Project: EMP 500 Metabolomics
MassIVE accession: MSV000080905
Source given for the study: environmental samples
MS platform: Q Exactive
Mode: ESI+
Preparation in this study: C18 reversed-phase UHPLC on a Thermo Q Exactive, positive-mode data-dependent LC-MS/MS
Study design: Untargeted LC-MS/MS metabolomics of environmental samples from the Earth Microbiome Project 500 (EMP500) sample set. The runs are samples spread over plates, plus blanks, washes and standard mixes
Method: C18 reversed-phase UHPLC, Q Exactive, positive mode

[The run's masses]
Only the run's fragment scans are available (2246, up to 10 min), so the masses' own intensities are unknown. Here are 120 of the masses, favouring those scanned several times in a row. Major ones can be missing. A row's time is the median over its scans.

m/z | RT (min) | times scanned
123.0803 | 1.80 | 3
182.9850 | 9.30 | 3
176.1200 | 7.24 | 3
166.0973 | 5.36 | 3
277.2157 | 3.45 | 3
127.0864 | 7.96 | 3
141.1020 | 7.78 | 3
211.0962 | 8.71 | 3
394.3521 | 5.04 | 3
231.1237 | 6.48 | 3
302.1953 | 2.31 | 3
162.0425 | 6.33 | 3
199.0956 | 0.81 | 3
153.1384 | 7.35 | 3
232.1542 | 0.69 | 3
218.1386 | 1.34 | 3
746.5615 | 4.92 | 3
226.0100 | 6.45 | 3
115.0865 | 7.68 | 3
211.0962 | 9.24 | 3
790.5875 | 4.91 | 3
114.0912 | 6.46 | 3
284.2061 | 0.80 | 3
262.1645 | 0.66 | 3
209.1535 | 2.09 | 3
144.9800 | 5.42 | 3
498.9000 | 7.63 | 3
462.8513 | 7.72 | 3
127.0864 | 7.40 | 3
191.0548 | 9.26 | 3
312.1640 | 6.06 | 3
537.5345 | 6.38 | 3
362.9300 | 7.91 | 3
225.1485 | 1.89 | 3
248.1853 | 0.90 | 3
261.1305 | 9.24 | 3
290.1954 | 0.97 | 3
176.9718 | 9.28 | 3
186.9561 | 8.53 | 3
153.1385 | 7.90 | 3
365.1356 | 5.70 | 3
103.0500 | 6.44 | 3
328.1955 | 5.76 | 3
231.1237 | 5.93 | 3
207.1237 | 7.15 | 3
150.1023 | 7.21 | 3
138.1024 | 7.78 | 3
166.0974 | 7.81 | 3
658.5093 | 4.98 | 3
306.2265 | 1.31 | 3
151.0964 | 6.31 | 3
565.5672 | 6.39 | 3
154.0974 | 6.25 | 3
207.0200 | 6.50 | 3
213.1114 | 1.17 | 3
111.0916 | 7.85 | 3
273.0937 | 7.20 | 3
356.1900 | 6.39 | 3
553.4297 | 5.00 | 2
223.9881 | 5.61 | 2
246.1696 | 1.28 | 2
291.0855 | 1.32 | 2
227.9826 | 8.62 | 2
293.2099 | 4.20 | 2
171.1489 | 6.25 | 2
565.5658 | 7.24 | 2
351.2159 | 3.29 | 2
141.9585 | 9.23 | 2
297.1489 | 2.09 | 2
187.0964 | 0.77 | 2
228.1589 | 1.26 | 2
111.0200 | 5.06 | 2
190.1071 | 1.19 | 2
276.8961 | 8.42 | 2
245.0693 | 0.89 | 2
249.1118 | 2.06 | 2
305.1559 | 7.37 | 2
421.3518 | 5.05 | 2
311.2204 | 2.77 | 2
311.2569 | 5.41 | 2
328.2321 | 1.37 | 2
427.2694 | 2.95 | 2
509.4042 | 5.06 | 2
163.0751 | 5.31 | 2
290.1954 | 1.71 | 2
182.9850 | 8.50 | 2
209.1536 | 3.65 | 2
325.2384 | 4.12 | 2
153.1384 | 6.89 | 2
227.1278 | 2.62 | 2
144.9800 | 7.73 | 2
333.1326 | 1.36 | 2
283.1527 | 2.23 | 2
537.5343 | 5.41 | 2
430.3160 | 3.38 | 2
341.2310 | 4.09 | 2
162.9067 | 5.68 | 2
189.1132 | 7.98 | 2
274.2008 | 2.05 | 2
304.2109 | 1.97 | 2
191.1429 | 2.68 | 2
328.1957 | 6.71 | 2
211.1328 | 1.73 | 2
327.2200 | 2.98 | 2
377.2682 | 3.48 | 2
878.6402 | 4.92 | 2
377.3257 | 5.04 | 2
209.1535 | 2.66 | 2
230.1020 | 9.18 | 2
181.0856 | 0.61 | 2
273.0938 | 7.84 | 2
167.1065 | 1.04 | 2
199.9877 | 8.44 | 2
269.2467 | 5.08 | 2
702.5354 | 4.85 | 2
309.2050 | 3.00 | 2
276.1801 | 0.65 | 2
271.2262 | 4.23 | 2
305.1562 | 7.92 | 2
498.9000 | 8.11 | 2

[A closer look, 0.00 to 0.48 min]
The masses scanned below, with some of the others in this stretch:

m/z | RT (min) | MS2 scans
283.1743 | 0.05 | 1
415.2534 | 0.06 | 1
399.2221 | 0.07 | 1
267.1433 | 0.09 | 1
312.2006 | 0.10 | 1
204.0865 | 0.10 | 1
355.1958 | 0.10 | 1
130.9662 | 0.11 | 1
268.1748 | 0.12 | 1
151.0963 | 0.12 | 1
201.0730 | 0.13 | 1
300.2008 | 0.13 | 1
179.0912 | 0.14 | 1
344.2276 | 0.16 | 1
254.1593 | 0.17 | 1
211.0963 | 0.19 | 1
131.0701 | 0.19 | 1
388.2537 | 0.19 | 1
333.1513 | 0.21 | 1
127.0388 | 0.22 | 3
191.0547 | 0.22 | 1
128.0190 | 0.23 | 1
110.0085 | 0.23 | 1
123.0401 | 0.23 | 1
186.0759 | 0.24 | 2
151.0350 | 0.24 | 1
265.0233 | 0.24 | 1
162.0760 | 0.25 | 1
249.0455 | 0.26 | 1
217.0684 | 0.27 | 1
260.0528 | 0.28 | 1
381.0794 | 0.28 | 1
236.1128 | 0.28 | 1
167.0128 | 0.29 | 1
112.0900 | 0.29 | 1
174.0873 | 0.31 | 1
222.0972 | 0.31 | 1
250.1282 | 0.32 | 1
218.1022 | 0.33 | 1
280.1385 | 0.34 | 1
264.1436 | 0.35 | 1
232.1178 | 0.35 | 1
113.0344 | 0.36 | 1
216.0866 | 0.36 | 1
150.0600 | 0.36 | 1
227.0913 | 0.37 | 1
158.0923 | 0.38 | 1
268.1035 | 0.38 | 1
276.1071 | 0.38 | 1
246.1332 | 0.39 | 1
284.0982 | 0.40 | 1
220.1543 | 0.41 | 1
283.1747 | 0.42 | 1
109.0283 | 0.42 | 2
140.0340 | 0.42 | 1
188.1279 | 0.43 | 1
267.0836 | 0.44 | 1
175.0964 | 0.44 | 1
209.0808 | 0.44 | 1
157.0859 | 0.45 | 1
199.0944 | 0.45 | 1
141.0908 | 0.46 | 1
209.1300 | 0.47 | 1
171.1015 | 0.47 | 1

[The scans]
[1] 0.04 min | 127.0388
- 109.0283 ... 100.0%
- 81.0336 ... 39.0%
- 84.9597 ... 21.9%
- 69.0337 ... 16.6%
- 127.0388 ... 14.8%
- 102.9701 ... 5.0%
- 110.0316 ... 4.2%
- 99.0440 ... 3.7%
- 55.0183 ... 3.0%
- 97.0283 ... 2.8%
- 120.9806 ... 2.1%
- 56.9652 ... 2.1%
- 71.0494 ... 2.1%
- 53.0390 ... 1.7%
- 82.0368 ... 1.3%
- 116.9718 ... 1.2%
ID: The ion is C6H7O3+. (p = 1.00).
Peaks: 69.0337 C4H5O+ (C2H2O2 lost); 81.0336 C5H5O+ (CH2O2 lost); 109.0283 C6H5O2+ (H2O lost); 127.0388 precursor

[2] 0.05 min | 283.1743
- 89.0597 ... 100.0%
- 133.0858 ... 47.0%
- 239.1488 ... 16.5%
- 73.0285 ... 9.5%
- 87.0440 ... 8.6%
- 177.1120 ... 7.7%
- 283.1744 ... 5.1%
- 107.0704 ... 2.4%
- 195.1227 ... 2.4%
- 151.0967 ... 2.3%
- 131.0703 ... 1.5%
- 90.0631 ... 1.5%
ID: [M+H]+, C12H26O7, OCCOCCOCCOCCOCCOCCO, Hexaethylene glycol [level 2].
Peaks: 87.0440 C4H7O2+; 89.0597 C4H9O2+ (piece *CCOCCO); 133.0858 C6H13O3+ (piece *CCOCCOCCO); 151.0967 C6H15O4+ (piece *OCCOCCOCCO); 177.1120 C8H17O4+ (piece *CCOCCOCCOCCO); 195.1227 C8H19O5+ (piece *OCCOCCOCCOCCO); 239.1488 C10H23O6+ (C2H4O lost); 283.1744 precursor

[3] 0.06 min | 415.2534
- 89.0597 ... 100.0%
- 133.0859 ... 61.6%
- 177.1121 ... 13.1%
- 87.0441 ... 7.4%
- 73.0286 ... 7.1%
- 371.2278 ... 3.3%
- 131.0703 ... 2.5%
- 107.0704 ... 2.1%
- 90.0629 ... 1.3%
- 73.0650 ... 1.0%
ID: Formula C18H38O10, ion [M+H]+. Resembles Nonaethylene glycol (C(CO)OCCOCCOCCOCCOCCOCCOCCOCCO) but not peak for peak; possibly an isomer. Class: Organic oxygen compounds > Organooxygen compounds.
Peaks: 87.0441 C4H7O2+; 89.0597 C4H9O2+; 107.0704 C4H11O3+; 131.0703 C6H11O3+; 133.0859 C6H13O3+; 177.1121 C8H17O4+; 371.2278 C16H35O9+ (C2H4O lost)

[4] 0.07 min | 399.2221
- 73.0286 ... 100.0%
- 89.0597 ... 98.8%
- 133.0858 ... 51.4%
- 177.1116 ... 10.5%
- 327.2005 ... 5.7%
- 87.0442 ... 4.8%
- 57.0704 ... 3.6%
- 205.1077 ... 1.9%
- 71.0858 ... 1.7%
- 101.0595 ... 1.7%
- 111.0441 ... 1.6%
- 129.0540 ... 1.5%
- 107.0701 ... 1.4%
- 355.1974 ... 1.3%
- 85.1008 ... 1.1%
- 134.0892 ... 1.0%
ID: C17H35O10+; most likely C17H34O10 as [M+H]+. No structure assigned. (p = 0.93).
Peaks: 73.0286 C3H5O2+; 87.0442 C4H7O2+; 89.0597 C4H9O2+; 133.0858 C6H13O3+; 177.1116 C8H17O4+; 327.2005 C14H31O8+ (C3H4O2 lost)
Candidates for C17H34O10 [M+H]+, with the chance of each: 0.17 O=COCCOCCOCCOCCOCCOCCOCCOCCO (in silico); 0.15 O=C(O)CCOCCOCCOCCOCCOCCOCCOCCO; 0.68 something else

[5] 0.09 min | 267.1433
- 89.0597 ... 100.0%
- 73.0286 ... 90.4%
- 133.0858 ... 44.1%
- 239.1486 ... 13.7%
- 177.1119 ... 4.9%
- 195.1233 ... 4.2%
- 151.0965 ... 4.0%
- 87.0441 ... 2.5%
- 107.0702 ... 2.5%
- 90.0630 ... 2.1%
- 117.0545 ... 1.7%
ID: C11H23O7+; most likely C11H22O7 as [M+H]+. No structure assigned. (p = 0.99). Class: Carboxylic acids and derivatives.
Peaks: 73.0286 C3H5O2+; 89.0597 C4H9O2+; 133.0858 C6H13O3+; 151.0965 C6H15O4+; 177.1119 C8H17O4+ (C3H6O3 lost); 195.1233 C8H19O5+ (C3H4O2 lost); 239.1486 C10H23O6+ (CO lost)
Candidates for C11H22O7 [M+H]+, with the chance of each: 0.22 O=COCCOCCOCCOCCOCCO (in silico); 0.78 something else

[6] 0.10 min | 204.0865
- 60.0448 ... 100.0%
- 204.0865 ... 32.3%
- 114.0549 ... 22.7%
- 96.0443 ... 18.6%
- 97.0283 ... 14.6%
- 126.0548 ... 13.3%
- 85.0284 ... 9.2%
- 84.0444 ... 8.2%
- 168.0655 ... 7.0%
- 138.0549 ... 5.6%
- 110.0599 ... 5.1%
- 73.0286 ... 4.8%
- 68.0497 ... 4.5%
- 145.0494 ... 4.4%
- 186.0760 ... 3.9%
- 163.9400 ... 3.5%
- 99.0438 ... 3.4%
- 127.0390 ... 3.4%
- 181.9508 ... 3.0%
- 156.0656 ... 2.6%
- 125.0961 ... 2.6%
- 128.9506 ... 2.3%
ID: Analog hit: Glucosamine | NC1C(O)OC(CO)C(O)C1O | [M+H-H2O]+ | delta +42.0106 | +C2H2O. That gives C8H14NO5+. The link is tentative.
Peaks: 60.0448 C2H6NO+; 68.0497 C4H6N+; 73.0286 C3H5O2+; 84.0444 C4H6NO+; 85.0284 C4H5O2+; 96.0443 C5H6NO+; 97.0283 C5H5O2+; 99.0438 C5H7O2+; 110.0599 C6H8NO+ (C2H6O4 lost); 114.0549 C5H8NO2+ (C3H6O3 lost); 126.0548 C6H8NO2+ (C2H6O3 lost); 127.0390 C6H7O3+ (C2H7NO2 lost); 138.0549 C7H8NO2+; 145.0494 C6H9O4+ (C2H5NO lost); 156.0656 C7H10NO3+ (CH4O2 lost); 168.0655 C8H10NO3+ (2 H2O lost); 186.0760 C8H12NO4+ (H2O lost); 204.0865 precursor

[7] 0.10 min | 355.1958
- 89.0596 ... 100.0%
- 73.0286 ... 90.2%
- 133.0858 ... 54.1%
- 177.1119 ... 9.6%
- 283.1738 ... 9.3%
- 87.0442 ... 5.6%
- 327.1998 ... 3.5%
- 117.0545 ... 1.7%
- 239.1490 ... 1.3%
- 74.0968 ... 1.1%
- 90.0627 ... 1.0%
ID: C15H31O9+; most likely C15H30O9 as [M+H]+. No structure assigned. (p = 0.98). Class: Carboxylic acids and derivatives.
Peaks: 73.0286 C3H5O2+; 87.0442 C4H7O2+; 89.0596 C4H9O2+; 133.0858 C6H13O3+; 177.1119 C8H17O4+; 283.1738 C12H27O7+ (C3H4O2 lost)
Candidates for C15H30O9 [M+H]+, with the chance of each: 0.22 O=COCCOCCOCCOCCOCCOCCOCCO (in silico); 0.78 something else

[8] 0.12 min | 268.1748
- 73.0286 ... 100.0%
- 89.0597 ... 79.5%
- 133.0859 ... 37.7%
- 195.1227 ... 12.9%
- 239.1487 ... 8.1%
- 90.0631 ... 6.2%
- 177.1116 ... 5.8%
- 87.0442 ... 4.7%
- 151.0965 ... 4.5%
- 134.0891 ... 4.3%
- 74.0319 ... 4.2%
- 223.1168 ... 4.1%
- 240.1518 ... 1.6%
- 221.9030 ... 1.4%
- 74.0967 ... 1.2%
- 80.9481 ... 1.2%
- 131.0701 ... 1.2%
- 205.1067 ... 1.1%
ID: C11H26NO6+; most likely C11H22O6 as [M+NH4]+. No structure assigned. (p = 0.99).
Peaks: 73.0286 C3H5O2+; 87.0442 C4H7O2+; 89.0597 C4H9O2+; 133.0859 C6H13O3+; 151.0965 C6H15O4+; 177.1116 C8H17O4+ (C3H9NO2 lost); 195.1227 C8H19O5+ (C3H7NO lost); 223.1168 C9H19O6+ (C2H7N lost); 239.1487 C10H23O6+ (CH3N lost)
Candidates for C11H22O6 [M+NH4]+, with the chance of each: 0.10 CCOCCOCCOCCOCCOC=O (in silico); 0.09 3-[2-[2-[2-(2-hydroxyethoxy)ethoxy]ethoxy]ethoxy]propanal, O=CCCOCCOCCOCCOCCO; 0.04 2-[2-[2-[2-(oxiran-2-ylmethoxy)ethoxy]ethoxy]ethoxy]ethanol, OCCOCCOCCOCCOCC1CO1; 0.77 something else

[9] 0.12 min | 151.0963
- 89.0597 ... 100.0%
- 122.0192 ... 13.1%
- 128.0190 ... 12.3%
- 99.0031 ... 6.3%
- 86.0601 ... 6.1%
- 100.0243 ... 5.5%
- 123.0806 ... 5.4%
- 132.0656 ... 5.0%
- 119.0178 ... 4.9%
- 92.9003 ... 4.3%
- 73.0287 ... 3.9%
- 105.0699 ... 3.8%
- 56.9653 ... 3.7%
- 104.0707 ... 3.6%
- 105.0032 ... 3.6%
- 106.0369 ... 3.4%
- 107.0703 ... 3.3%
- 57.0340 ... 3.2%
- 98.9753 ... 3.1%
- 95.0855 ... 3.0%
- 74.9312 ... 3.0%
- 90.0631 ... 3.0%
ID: C6H15O4+; most likely C6H14O4 as [M+H]+. No structure assigned. (p = 0.95).
Peaks: 89.0597 C4H9O2+ (C2H6O2 lost)
Candidates for C6H14O4 [M+H]+, with the chance of each: 0.55 Triethylene glycol, OCCOCCOCCO; 0.45 something else

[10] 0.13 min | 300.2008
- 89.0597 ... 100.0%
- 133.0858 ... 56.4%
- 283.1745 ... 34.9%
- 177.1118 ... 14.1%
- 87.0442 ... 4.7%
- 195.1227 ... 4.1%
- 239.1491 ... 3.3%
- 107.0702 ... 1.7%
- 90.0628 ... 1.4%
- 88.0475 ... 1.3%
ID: Hexaethylene glycol, OCCOCCOCCOCCOCCOCCO; C12H26O7, [M+NH4]+. No standard was run. (p = 0.95). Class: Organooxygen compounds.
Peaks: 87.0442 C4H7O2+; 89.0597 C4H9O2+ (piece *CCOCCO); 133.0858 C6H13O3+ (piece *CCOCCOCCO); 195.1227 C8H19O5+ (piece *OCCOCCOCCOCCO); 283.1745 C12H27O7+ (NH3 lost)
Candidates for C12H26O7 [M+NH4]+, with the chance of each: 0.95 Hexaethylene glycol, OCCOCCOCCOCCOCCOCCO; 0.05 something else

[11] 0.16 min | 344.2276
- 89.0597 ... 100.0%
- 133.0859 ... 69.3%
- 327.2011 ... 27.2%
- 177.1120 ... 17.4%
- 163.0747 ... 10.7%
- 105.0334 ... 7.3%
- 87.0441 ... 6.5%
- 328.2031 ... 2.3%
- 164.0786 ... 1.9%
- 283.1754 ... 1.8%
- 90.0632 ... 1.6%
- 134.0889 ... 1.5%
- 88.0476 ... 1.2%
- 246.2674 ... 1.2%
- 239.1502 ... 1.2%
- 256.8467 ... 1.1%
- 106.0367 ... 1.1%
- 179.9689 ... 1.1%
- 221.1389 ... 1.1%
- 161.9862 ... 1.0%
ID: heptaethylene glycol, OCCOCCOCCOCCOCCOCCOCCO; C14H30O8, [M+NH4]+. No standard was run. (p = 0.96).
Peaks: 87.0441 C4H7O2+; 89.0597 C4H9O2+ (piece *CCOCCO); 105.0334 C7H5O+; 133.0859 C6H13O3+ (piece *CCOCCOCCO); 163.0747 C10H11O2+; 177.1120 C8H17O4+ (piece *CCOCCOCCOCCO); 327.2011 C14H31O8+ (NH3 lost)
Candidates for C14H30O8 [M+NH4]+, with the chance of each: 0.96 heptaethylene glycol, OCCOCCOCCOCCOCCOCCOCCO; 0.04 something else

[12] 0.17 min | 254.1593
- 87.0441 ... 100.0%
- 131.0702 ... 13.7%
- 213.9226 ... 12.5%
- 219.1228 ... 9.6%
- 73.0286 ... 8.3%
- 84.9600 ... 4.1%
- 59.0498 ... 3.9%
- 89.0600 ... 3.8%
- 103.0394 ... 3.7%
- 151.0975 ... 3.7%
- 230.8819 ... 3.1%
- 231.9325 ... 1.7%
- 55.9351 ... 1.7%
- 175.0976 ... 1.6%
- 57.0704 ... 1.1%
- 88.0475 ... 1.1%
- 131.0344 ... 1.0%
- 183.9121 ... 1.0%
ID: C10H24NO6+; most likely C10H20O6 as [M+NH4]+. No structure assigned. (p = 0.99).
Peaks: 73.0286 C3H5O2+; 87.0441 C4H7O2+; 131.0702 C6H11O3+; 219.1228 C10H19O5+ (H2O + NH3 lost)
Candidates for C10H20O6 [M+NH4]+, with the chance of each: 0.15 O=CCOCCOCCOCCOCCO; 0.03 2-[2-[2-(2-hydroxyethoxy)ethoxy]ethoxy]ethyl acetate, CC(=O)OCCOCCOCCOCCO (in silico); 0.82 something else

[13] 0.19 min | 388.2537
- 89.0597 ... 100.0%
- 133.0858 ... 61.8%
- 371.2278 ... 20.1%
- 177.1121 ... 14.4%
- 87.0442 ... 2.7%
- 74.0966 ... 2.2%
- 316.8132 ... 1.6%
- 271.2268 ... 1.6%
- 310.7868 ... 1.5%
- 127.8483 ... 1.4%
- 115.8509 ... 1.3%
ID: Octaethylene glycol, OCCOCCOCCOCCOCCOCCOCCOCCO; C16H34O9, [M+NH4]+. No standard was run. (p = 0.90).
Peaks: 89.0597 C4H9O2+ (piece *CCOCCO); 133.0858 C6H13O3+ (piece *CCOCCOCCO); 177.1121 C8H17O4+ (piece *CCOCCOCCOCCO); 371.2278 C16H35O9+ (NH3 lost)
Candidates for C16H34O9 [M+NH4]+, with the chance of each: 0.90 Octaethylene glycol, OCCOCCOCCOCCOCCOCCOCCOCCO; 0.10 something else

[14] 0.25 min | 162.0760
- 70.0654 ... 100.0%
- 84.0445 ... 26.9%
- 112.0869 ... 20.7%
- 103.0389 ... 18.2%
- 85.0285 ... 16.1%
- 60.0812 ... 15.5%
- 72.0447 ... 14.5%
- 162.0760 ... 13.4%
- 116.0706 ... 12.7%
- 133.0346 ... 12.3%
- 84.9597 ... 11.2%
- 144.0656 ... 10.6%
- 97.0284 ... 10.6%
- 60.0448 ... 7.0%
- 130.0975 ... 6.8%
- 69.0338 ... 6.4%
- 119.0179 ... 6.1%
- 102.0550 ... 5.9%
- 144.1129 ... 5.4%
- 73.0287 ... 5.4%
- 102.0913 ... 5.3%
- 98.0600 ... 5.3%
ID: The ion is C6H12NO4+. (p = 1.00).
Peaks: 60.0448 C2H6NO+; 60.0812 C3H10N+; 69.0338 C4H5O+ (C2H7NO3 lost); 70.0654 C4H8N+ (C2H4O4 lost); 72.0447 C3H6NO+ (C3H6O3 lost); 73.0287 C3H5O2+ (C3H7NO2 lost); 84.0445 C4H6NO+ (C2H6O3 lost); 85.0285 C4H5O2+ (C2H7NO2 lost); 97.0284 C5H5O2+; 98.0600 C5H8NO+ (CH2O2 + H2O lost); 102.0550 C4H8NO2+ (C2H4O2 lost); 103.0389 C4H7O3+ (C2H5NO lost); 116.0706 C5H10NO2+ (CH2O2 lost); 144.0656 C6H10NO3+ (H2O lost); 162.0760 precursor

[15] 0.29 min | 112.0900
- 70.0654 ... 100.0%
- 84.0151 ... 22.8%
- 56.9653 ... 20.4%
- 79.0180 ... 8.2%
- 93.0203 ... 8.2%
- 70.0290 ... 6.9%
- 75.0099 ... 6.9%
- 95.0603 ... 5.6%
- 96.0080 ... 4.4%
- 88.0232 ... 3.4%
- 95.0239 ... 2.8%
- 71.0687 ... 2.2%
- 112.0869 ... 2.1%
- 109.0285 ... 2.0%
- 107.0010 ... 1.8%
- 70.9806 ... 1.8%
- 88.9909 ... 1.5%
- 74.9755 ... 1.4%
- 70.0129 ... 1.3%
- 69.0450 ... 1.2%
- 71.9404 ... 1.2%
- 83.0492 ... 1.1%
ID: Unknown.

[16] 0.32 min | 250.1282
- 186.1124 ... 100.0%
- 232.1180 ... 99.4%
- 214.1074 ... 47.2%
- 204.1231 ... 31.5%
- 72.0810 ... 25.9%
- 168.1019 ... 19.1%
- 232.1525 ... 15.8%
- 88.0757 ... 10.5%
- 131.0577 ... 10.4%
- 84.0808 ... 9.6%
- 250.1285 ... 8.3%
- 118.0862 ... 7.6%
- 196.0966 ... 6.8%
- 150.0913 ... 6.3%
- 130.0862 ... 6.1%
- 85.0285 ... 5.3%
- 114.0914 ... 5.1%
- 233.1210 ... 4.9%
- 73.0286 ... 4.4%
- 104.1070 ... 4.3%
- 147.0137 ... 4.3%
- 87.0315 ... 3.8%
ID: C10H20NO6+; most likely C10H19NO6 as [M+H]+. No structure assigned. (p = 0.98). Class: Carboxylic acids and derivatives.
Peaks: 72.0810 C4H10N+; 73.0286 C3H5O2+; 84.0808 C5H10N+; 85.0285 C4H5O2+; 88.0757 C4H10NO+; 104.1070 C5H14NO+; 114.0914 C6H12NO+; 118.0862 C5H12NO2+; 130.0862 C6H12NO2+; 150.0913 C9H12NO+; 168.1019 C9H14NO2+; 186.1124 C9H16NO3+ (CH2O2 + H2O lost); 196.0966 C10H14NO3+ (3 H2O lost); 204.1231 C9H18NO4+ (CH2O2 lost); 214.1074 C10H16NO4+ (2 H2O lost); 232.1180 C10H18NO5+ (H2O lost); 250.1285 precursor
Candidates for C10H19NO6 [M+H]+, with the chance of each: 0.14 CC(C)C(NCC1(O)OCC(O)C1O)C(=O)O (in silico); 0.13 CC(C)C(NCC(=O)C(O)C(O)CO)C(=O)O; 0.04 O=C(O)CCCCNCC1(O)OCC(O)C1O; 0.69 something else

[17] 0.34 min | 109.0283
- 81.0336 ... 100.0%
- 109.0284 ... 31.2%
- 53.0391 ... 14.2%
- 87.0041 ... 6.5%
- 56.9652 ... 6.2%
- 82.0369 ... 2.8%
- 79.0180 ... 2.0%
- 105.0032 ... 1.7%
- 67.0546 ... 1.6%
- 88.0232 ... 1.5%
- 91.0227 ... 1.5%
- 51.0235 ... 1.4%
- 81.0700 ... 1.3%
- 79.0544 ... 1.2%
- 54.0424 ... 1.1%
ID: The ion is C6H5O2+. (p = 1.00).
Peaks: 53.0391 C4H5+ (C2O2 lost); 81.0336 C5H5O+ (CO lost); 109.0284 precursor
Candidates, with the chance of each: 0.27 1,4-benzoquinone, O=C1C=CC(=O)C=C1 as [M+H]+; 0.10 5-Hydroxymethyl-2-furancarboxaldehyde, O=Cc1ccc(CO)o1 as [M+H-H2O]+; 0.06 1,2-Benzoquinone, O=C1C=CC=CC1=O as [M+H]+; 0.57 something else

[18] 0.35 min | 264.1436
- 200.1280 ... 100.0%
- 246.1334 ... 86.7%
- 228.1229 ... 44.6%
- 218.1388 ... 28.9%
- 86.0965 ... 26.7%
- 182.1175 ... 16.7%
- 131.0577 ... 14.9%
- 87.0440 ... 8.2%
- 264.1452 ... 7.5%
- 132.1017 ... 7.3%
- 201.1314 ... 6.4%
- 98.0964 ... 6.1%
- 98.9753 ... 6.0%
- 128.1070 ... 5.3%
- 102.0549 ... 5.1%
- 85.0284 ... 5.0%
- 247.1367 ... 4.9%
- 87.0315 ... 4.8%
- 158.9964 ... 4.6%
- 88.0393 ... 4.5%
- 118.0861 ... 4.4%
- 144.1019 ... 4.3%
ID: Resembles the [M+H]+ spectrum of a known compound (CC(C)CC(NC(C=O)C(O)C(O)C(O)CO)C(=O)O, m/z 294.1547); the precursor differs by -CH2O. Formula C11H21NO6, [M+H]+. The formula is firmer than the structure.
Peaks: 85.0284 C4H5O2+; 86.0965 C5H12N+; 87.0440 C4H7O2+; 88.0393 C3H6NO2+; 98.0964 C6H12N+; 128.1070 C7H14NO+; 132.1017 C6H14NO2+; 144.1019 C7H14NO2+; 182.1175 C10H16NO2+; 200.1280 C10H18NO3+ (CH2O2 + H2O lost); 218.1388 C10H20NO4+ (CH2O2 lost); 228.1229 C11H18NO4+ (2 H2O lost); 246.1334 C11H20NO5+ (H2O lost); 264.1452 precursor

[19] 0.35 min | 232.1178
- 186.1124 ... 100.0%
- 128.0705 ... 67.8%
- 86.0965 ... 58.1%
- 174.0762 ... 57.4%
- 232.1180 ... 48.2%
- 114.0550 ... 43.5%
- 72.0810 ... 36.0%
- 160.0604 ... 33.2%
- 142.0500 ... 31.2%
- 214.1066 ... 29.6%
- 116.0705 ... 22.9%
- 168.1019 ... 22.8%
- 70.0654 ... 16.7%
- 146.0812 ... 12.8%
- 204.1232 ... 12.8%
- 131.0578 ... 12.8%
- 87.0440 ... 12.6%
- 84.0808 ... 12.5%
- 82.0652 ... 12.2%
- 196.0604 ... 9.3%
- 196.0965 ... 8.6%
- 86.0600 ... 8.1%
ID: Comes out with scan 16, and together they fit one molecule, C10H19NO6, as [M+H]+ there and [M+H-H2O]+ here. The ion is then C10H18NO5+.
Peaks: 70.0654 C4H8N+; 72.0810 C4H10N+; 82.0652 C5H8N+; 84.0808 C5H10N+; 86.0600 C4H8NO+; 86.0965 C5H12N+; 87.0440 C4H7O2+; 114.0550 C5H8NO2+; 116.0705 C5H10NO2+; 128.0705 C6H10NO2+; 142.0500 C6H8NO3+ (C4H10O2 lost); 146.0812 C6H12NO3+ (C4H6O2 lost); 160.0604 C6H10NO4+ (C4H8O lost); 168.1019 C9H14NO2+ (CH2O2 + H2O lost); 174.0762 C7H12NO4+ (C3H6O lost); 186.1124 C9H16NO3+ (CH2O2 lost); 196.0965 C10H14NO3+ (2 H2O lost); 204.1232 C9H18NO4+ (CO lost); 214.1066 C10H16NO4+ (H2O lost); 232.1180 precursor

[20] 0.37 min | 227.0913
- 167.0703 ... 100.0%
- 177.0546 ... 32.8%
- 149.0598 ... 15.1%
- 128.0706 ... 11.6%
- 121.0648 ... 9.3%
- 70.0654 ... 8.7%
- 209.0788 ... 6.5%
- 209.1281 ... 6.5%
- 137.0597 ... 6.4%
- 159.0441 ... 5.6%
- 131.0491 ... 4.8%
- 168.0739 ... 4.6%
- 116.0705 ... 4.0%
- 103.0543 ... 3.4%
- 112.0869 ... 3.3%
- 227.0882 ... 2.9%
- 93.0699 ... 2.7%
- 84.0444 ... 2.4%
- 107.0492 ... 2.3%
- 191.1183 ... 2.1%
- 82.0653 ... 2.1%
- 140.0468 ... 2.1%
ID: C11H15O5+; most likely C11H14O5 as [M+H]+. No structure assigned. (p = 0.96).
Peaks: 121.0648 C8H9O+; 131.0491 C9H7O+; 137.0597 C8H9O2+ (C3H6O3 lost); 149.0598 C9H9O2+ (C2H6O3 lost); 159.0441 C10H7O2+; 167.0703 C9H11O3+ (C2H4O2 lost); 177.0546 C10H9O3+

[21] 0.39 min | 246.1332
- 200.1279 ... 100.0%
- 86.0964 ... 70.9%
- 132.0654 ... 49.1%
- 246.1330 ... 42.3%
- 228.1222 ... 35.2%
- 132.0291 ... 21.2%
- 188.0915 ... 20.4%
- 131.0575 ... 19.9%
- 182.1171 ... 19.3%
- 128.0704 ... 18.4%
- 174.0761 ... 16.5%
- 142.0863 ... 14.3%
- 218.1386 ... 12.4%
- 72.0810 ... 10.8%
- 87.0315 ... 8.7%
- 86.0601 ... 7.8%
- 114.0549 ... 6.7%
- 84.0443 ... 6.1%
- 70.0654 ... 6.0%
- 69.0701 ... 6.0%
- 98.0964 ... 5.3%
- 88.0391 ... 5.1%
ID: Comes out with scan 18, and the two masses fit one molecule, C11H21NO6, as [M+H]+ there and [M+H-H2O]+ here. So this ion is probably C11H20NO5+.
Peaks: 69.0701 C5H9+; 70.0654 C4H8N+; 72.0810 C4H10N+; 84.0443 C4H6NO+; 86.0601 C4H8NO+; 86.0964 C5H12N+; 88.0391 C3H6NO2+; 98.0964 C6H12N+; 114.0549 C5H8NO2+; 128.0704 C6H10NO2+; 132.0291 C4H6NO4+; 132.0654 C5H10NO3+; 142.0863 C7H12NO2+; 174.0761 C7H12NO4+ (C4H8O lost); 182.1171 C10H16NO2+ (CH2O2 + H2O lost); 188.0915 C8H14NO4+ (C3H6O lost); 200.1279 C10H18NO3+ (CH2O2 lost); 218.1386 C10H20NO4+ (CO lost); 228.1222 C11H18NO4+ (H2O lost); 246.1330 precursor

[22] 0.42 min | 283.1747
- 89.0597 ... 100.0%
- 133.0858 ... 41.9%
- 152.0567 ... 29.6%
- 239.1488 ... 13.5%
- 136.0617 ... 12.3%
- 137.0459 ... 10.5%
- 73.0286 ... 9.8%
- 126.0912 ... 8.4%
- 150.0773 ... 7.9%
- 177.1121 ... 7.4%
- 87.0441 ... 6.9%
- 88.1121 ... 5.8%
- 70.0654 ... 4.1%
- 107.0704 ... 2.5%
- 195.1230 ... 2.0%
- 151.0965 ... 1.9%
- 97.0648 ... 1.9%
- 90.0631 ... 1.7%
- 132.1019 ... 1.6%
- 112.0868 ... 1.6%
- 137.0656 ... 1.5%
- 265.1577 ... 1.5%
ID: Formula C12H26O7, ion [M+H]+. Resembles Hexaethylene glycol (C(COCCOCCOCCOCCO)OCCO) but not peak for peak; possibly an isomer. (Organic oxygen compounds / Organooxygen compounds).
Peaks: 87.0441 C4H7O2+; 89.0597 C4H9O2+; 133.0858 C6H13O3+; 151.0965 C6H15O4+; 177.1121 C8H17O4+; 195.1230 C8H19O5+ (C4H8O2 lost); 239.1488 C10H23O6+ (C2H4O lost)

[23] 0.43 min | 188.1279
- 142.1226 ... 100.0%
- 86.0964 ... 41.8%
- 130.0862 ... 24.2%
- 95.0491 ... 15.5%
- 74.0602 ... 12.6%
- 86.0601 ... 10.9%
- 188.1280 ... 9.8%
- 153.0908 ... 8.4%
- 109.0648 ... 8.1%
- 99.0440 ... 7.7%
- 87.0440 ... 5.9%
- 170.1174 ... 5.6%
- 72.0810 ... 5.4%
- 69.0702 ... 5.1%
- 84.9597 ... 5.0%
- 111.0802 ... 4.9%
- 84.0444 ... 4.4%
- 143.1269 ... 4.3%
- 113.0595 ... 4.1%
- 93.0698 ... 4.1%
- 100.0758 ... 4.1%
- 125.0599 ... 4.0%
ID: C9H18NO3+; most likely C9H17NO3 as [M+H]+. No structure assigned. (p = 0.92). Class: Carboxylic acids and derivatives.
Peaks: 69.0702 C5H9+; 72.0810 C4H10N+; 74.0602 C3H8NO+; 84.0444 C4H6NO+; 86.0601 C4H8NO+; 86.0964 C5H12N+; 87.0440 C4H7O2+; 93.0698 C7H9+; 95.0491 C6H7O+; 99.0440 C5H7O2+ (C4H11NO lost); 100.0758 C5H10NO+ (C4H8O2 lost); 109.0648 C7H9O+; 111.0802 C7H11O+ (C2H7NO2 lost); 113.0595 C6H9O2+ (C3H9NO lost); 125.0599 C7H9O2+; 130.0862 C6H12NO2+ (C3H6O lost); 142.1226 C8H16NO+ (CH2O2 lost); 153.0908 C9H13O2+ (H2O + NH3 lost); 170.1174 C9H16NO2+ (H2O lost); 188.1280 precursor
Candidates for C9H17NO3 [M+H]+, with the chance of each: 0.05 4-methyl-2-(propanoylamino)pentanoic acid, CCC(=O)NC(CC(C)C)C(=O)O; 0.05 4-methyl-2-(2-oxopropylamino)pentanoic acid, CC(=O)CNC(CC(C)C)C(=O)O; 0.04 3-methyl-2-(propanoylamino)pentanoic acid, CCC(=O)NC(C(=O)O)C(C)CC (in silico); 0.86 something else

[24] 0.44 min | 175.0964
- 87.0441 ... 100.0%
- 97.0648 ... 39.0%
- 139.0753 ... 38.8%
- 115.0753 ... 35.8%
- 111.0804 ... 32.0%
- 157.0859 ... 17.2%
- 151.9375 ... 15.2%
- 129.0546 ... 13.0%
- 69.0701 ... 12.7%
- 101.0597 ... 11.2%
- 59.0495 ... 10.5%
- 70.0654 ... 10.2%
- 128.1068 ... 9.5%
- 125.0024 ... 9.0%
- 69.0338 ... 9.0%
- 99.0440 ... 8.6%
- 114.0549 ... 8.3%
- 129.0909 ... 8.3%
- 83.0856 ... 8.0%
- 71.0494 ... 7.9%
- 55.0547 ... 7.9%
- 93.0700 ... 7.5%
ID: Ion C8H15O4+; neutral C8H14O4, RDBE 2; structure open.
Peaks: 55.0547 C4H7+; 59.0495 C3H7O+; 69.0338 C4H5O+; 69.0701 C5H9+; 71.0494 C4H7O+; 83.0856 C6H11+ (C2H4O4 lost); 87.0441 C4H7O2+ (C4H8O2 lost); 93.0700 C7H9+; 97.0648 C6H9O+ (C2H6O3 lost); 99.0440 C5H7O2+ (C3H8O2 lost); 101.0597 C5H9O2+ (C3H6O2 lost); 111.0804 C7H11O+ (CH2O2 + H2O lost); 115.0753 C6H11O2+ (C2H4O2 lost); 129.0546 C6H9O3+ (C2H6O lost); 129.0909 C7H13O2+ (CH2O2 lost); 139.0753 C8H11O2+ (2 H2O lost); 157.0859 C8H13O3+ (H2O lost)

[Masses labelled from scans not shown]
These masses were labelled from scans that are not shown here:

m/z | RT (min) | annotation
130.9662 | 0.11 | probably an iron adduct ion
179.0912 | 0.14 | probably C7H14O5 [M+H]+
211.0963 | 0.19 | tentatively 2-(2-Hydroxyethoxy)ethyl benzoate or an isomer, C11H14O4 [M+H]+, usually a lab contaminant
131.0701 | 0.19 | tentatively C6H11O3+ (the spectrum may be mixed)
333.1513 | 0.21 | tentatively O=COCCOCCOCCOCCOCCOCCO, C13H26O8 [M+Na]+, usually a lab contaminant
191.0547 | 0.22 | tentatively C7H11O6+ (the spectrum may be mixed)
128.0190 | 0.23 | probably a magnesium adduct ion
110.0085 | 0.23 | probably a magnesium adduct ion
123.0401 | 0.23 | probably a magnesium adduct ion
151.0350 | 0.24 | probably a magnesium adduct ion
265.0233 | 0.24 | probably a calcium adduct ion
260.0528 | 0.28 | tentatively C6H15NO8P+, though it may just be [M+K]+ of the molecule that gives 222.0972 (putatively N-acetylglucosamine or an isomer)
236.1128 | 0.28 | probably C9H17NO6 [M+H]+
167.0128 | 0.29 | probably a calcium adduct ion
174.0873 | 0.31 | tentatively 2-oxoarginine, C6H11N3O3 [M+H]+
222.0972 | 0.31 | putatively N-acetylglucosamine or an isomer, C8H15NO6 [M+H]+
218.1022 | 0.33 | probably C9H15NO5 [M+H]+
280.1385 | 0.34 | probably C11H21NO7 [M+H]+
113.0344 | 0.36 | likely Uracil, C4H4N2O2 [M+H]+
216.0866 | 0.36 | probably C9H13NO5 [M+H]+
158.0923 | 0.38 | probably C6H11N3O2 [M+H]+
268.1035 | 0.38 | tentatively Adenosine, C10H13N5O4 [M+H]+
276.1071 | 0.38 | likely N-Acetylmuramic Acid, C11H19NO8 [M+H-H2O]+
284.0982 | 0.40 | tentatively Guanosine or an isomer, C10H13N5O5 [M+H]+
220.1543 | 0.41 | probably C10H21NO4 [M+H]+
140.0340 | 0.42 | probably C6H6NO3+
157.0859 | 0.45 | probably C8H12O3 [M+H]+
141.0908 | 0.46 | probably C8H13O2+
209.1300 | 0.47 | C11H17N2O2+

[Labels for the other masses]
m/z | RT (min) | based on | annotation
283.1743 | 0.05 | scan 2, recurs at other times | putatively Hexaethylene glycol, C12H26O7 [M+H]+, usually a lab contaminant (perhaps background, or a peak's tail)
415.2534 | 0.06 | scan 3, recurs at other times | tentatively Nonaethylene glycol or an isomer, C18H38O10 [M+H]+, usually a lab contaminant (perhaps background, or a peak's tail)
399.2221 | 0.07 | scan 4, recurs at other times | probably C17H34O10 [M+H]+ (perhaps background, or a peak's tail)
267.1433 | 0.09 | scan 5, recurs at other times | probably C11H22O7 [M+H]+ (perhaps background, or a peak's tail)
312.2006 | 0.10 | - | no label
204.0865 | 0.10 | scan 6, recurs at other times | C8H14NO5+ (perhaps background, or a peak's tail)
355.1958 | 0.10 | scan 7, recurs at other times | probably C15H30O9 [M+H]+ (perhaps background, or a peak's tail)
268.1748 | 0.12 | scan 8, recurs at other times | probably C11H22O6 [M+NH4]+ (perhaps background, or a peak's tail)
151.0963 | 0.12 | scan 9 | probably C6H14O4 [M+H]+
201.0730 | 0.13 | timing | probably [M+Na]+ of the molecule that gives 179.0912 (C7H14O5)
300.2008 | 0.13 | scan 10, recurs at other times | Hexaethylene glycol, C12H26O7 [M+NH4]+, usually a lab contaminant (perhaps background, or a peak's tail)
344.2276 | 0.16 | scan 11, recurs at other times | heptaethylene glycol, C14H30O8 [M+NH4]+, usually a lab contaminant (perhaps background, or a peak's tail)
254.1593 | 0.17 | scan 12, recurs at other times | probably C10H20O6 [M+NH4]+ (perhaps background, or a peak's tail)
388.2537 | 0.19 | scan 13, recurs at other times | Octaethylene glycol, C16H34O9 [M+NH4]+, usually a lab contaminant (perhaps background, or a peak's tail)
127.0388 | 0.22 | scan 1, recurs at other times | C6H7O3+ (perhaps background, or a peak's tail)
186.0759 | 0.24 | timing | probably [M+H-2H2O]+ of the molecule that gives 222.0972 (putatively N-acetylglucosamine or an isomer)
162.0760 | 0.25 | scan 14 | C6H12NO4+
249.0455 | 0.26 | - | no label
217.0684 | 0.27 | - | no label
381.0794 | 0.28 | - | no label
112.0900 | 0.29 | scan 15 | no label
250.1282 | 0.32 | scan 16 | probably C10H19NO6 [M+H]+
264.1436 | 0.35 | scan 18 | probably C11H21NO6 [M+H]+
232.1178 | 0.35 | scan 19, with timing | probably [M+H-H2O]+ of the molecule that gives 250.1282 (C10H19NO6)
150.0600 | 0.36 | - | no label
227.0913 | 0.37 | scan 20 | probably C11H14O5 [M+H]+
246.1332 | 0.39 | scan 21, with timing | probably [M+H-H2O]+ of the molecule that gives 264.1436 (C11H21NO6)
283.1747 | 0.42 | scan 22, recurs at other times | tentatively Hexaethylene glycol or an isomer, C12H26O7 [M+H]+, usually a lab contaminant (perhaps background, or a peak's tail)
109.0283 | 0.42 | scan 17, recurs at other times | C6H5O2+ (perhaps background, or a peak's tail)
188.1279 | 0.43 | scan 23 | probably C9H17NO3 [M+H]+
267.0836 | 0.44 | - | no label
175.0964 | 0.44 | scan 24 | C8H15O4+
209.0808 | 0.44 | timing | probably [M+H-H2O]+ of the molecule that gives 227.0913 (C11H14O5)
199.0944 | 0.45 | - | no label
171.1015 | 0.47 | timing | probably [M+H-NH3]+ of the molecule that gives 188.1279 (C9H17NO3)

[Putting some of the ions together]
- At 0.14 min, 2 masses probably come from one molecule, C7H14O5: 179.0912 [M+H]+ and 201.0730 [M+Na]+.
- At 0.31 min, 2 masses probably come from one molecule, putatively N-acetylglucosamine or an isomer (C8H15NO6): 222.0972 [M+H]+ and 186.0759 [M+H-2H2O]+.
- At 0.32 min, 2 masses probably come from one molecule, C10H19NO6: 250.1282 [M+H]+ and 232.1178 [M+H-H2O]+.
- At 0.35 min, 2 masses probably come from one molecule, C11H21NO6: 264.1436 [M+H]+ and 246.1332 [M+H-H2O]+.
- At 0.37 min, 2 masses probably come from one molecule, C11H14O5: 227.0913 [M+H]+ and 209.0808 [M+H-H2O]+.
- At 0.43 min, 2 masses probably come from one molecule, C9H17NO3: 188.1279 [M+H]+ and 171.1015 [M+H-NH3]+.